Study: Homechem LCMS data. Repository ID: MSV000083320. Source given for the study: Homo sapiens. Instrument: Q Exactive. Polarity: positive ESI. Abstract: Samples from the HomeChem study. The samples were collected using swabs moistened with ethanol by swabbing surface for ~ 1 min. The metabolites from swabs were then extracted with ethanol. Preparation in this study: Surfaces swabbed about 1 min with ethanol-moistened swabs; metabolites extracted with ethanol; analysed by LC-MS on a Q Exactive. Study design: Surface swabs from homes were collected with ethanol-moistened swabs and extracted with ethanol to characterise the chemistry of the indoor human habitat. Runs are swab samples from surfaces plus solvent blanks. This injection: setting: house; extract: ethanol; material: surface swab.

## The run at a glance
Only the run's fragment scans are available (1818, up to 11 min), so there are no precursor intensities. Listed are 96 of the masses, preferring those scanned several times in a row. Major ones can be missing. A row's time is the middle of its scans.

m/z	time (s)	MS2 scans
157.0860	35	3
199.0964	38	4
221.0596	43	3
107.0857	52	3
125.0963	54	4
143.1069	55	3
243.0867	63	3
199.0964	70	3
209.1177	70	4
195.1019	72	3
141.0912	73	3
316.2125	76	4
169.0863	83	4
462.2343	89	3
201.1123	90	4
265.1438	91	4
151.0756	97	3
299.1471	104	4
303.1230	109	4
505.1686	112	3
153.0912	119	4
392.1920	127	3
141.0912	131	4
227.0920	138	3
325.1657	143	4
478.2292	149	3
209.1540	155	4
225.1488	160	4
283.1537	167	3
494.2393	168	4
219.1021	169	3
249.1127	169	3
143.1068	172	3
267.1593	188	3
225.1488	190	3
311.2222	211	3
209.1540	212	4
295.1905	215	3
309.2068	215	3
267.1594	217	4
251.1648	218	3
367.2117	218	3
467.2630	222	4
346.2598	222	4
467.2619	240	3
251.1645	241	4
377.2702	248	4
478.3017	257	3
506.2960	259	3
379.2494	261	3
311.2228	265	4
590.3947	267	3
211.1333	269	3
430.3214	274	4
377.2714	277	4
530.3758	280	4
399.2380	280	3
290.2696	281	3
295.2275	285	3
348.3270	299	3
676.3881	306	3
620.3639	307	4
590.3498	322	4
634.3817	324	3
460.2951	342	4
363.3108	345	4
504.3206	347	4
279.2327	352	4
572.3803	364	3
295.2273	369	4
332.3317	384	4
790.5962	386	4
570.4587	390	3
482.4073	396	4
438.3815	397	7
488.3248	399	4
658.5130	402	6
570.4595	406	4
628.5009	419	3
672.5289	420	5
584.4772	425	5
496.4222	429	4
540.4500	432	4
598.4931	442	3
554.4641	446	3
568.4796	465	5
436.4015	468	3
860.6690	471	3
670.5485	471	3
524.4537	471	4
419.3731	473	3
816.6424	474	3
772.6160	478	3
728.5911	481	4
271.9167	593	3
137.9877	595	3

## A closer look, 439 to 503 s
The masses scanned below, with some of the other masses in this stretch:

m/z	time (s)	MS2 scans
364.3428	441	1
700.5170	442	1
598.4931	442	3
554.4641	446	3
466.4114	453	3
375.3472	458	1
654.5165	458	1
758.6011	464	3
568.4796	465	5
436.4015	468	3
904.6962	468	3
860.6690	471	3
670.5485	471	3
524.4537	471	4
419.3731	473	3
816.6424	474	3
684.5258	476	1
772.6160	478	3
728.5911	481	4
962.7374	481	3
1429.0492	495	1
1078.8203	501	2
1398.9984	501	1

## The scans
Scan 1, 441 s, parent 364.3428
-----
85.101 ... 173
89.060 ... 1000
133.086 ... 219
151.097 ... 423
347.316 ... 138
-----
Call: [M+NH4]+ of C20H42O4; a weak lead is 2-[2-(2-tetradecoxyethoxy)ethoxy]ethanol, CCCCCCCCCCCCCCOCCOCCOCCO or something close to it. Likely class: Organooxygen compounds.
Peaks: 347.316 C20H43O4+ (loss of NH3) | 151.097 C6H15O4+ | 85.101 C6H13+

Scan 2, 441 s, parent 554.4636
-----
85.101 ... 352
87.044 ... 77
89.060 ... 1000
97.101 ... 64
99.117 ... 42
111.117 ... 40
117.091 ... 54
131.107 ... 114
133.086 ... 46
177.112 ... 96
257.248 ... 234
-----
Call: Ion C29H64NO8+, likely [M+NH4]+ of C29H60O8; structure open. Likely class: Organooxygen compounds.
Peaks: 257.248 C16H33O2+ | 131.107 C7H15O2+ | 117.091 C6H13O2+ | 111.117 C8H15+ | 99.117 C7H15+ | 97.101 C7H13+ | 87.044 C4H7O2+ | 85.101 C6H13+

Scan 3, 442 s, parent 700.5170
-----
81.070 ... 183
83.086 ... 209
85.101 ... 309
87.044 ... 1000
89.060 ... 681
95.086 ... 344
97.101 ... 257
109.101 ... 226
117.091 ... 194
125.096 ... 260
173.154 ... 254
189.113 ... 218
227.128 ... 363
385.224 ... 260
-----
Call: Fragments with one fitting formula: 173.154 C10H21O2+, 125.096 C8H13O+, 117.091 C6H13O2+, 109.101 C8H13+, 97.101 C7H13+, 95.086 C7H11+, 89.060 C4H9O2+, 87.044 C4H7O2+, 85.101 C6H13+, 83.086 C6H11+, 81.070 C6H9+.

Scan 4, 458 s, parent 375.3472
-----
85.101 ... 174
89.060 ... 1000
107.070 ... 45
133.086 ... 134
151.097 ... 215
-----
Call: Composition C22H47O4+; not identified further.
Peaks: 151.097 C6H15O4+ | 107.070 C4H11O3+ | 85.101 C6H13+

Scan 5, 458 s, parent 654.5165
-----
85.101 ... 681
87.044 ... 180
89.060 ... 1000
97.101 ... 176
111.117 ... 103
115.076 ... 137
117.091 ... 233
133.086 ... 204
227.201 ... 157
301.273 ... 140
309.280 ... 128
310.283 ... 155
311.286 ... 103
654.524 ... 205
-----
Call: Ion C34H72NO10+, likely [M+NH4]+ of C34H68O10; structure open. Likely class: Organooxygen compounds.
Peaks: 654.524 C34H72NO10+ precursor | 309.280 C20H37O2+ | 301.273 C18H37O3+ | 227.201 C14H27O2+ | 117.091 C6H13O2+ | 115.076 C6H11O2+ | 111.117 C8H15+ | 97.101 C7H13+ | 87.044 C4H7O2+ | 85.101 C6H13+

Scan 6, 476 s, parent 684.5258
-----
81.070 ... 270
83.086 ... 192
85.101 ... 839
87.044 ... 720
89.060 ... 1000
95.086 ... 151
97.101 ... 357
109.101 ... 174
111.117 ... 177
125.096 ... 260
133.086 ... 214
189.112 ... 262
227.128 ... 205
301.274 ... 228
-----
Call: Ion C35H74NO11+, likely [M+NH4]+ of C35H70O11; structure open.
Peaks: 301.274 C18H37O3+ | 227.128 C12H19O4+ | 189.112 C9H17O4+ | 133.086 C6H13O3+ | 125.096 C8H13O+ | 111.117 C8H15+ | 109.101 C8H13+ | 97.101 C7H13+ | 95.086 C7H11+ | 89.060 C4H9O2+ | 87.044 C4H7O2+ | 85.101 C6H13+ | 83.086 C6H11+ | 81.070 C6H9+
Ranked candidates for C35H70O11 [M+NH4]+: 0.44 C=CCOCCOCCOCCOCCOCCOCCOCCOCCOCCOCCOCCCCCCCCCCCC | 0.05 CCCCCCCCCCCCOCCOCCOCCOCCOCCOCCOCCOCCOCCOC1CCCCO1 | 0.04 CCCCCCCCCCCCOCCOCCOCCOCCOCCOCCOCCOCCOCCC(=O)OC(C)(C)C | 0.47 other

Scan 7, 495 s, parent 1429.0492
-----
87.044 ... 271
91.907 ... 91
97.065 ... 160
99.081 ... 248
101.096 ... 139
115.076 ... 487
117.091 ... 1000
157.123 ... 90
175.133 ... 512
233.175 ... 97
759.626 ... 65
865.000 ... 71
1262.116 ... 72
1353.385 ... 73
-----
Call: [M+NH4]+ of C72H146O25; best candidate, uncertain: CC(O)COC(C)COC(C)COC(C)COC(C)COC(C)COC(C)COC(C)COC(C)COC(C)COC(C)COC(C)COC(C)COC(C)COC(C)COC(C)COC(C)COC(C)COC(C)COC(C)COC(C)COC(C)COC(C)COC(C)CO.
Peaks: 233.175 C12H25O4+ | 175.133 C9H19O3+ | 157.123 C9H17O2+ | 117.091 C6H13O2+ | 115.076 C6H11O2+ | 101.096 C6H13O+ | 99.081 C6H11O+ | 97.065 C6H9O+ | 87.044 C4H7O2+
Ranked candidates for C72H146O25 [M+NH4]+: 0.63 CC(O)COC(C)COC(C)COC(C)COC(C)COC(C)COC(C)COC(C)COC(C)COC(C)COC(C)COC(C)COC(C)COC(C)COC(C)COC(C)COC(C)COC(C)COC(C)COC(C)COC(C)COC(C)COC(C)COC(C)CO | 0.37 other

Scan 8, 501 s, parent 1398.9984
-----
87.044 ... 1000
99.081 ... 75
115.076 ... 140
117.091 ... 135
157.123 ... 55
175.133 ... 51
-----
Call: Fragments with one fitting formula: 157.123 C9H17O2+, 117.091 C6H13O2+, 115.076 C6H11O2+, 99.081 C6H11O+, 87.044 C4H7O2+.

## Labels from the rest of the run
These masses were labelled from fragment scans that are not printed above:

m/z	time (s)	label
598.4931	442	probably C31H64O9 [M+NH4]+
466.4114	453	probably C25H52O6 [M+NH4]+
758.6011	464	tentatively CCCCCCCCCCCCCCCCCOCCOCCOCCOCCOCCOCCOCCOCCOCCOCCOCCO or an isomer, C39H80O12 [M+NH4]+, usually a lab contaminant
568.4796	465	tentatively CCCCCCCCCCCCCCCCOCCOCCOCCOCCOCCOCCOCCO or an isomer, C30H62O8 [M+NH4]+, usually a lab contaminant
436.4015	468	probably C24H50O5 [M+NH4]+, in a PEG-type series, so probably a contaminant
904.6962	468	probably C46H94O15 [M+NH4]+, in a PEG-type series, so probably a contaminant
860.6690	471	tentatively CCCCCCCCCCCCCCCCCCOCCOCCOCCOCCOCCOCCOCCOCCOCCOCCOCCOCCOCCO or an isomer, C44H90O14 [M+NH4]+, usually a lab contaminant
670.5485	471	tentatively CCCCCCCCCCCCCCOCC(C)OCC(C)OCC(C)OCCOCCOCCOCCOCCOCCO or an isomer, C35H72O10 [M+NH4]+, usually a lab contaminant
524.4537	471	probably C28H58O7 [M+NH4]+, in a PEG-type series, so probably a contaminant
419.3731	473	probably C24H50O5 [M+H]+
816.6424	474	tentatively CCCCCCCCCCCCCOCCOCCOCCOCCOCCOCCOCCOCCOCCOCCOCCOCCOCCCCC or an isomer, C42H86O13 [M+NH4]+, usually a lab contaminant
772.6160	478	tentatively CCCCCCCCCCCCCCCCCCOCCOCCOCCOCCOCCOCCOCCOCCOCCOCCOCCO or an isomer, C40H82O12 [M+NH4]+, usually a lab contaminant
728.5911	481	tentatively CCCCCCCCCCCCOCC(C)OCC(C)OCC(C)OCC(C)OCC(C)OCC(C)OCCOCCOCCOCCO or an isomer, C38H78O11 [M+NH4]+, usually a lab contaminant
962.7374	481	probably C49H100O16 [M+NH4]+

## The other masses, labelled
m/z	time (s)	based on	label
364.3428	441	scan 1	tentatively 2-[2-(2-tetradecoxyethoxy)ethoxy]ethanol or an isomer, C20H42O4 [M+NH4]+, usually a lab contaminant
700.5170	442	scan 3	no label
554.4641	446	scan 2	probably C29H60O8 [M+NH4]+
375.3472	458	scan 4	C22H47O4+
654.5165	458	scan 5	probably C34H68O10 [M+NH4]+
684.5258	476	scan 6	probably C35H70O11 [M+NH4]+
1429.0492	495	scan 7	tentatively CC(O)COC(C)COC(C)COC(C)COC(C)COC(C)COC(C)COC(C)COC(C)COC(C)COC(C)COC(C)COC(C)COC(C)COC(C)COC(C)COC(C)COC(C)COC(C)COC(C)COC(C)COC(C)COC(C)COC(C)CO, C72H146O25 [M+NH4]+, usually a lab contaminant
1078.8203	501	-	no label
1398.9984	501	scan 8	no label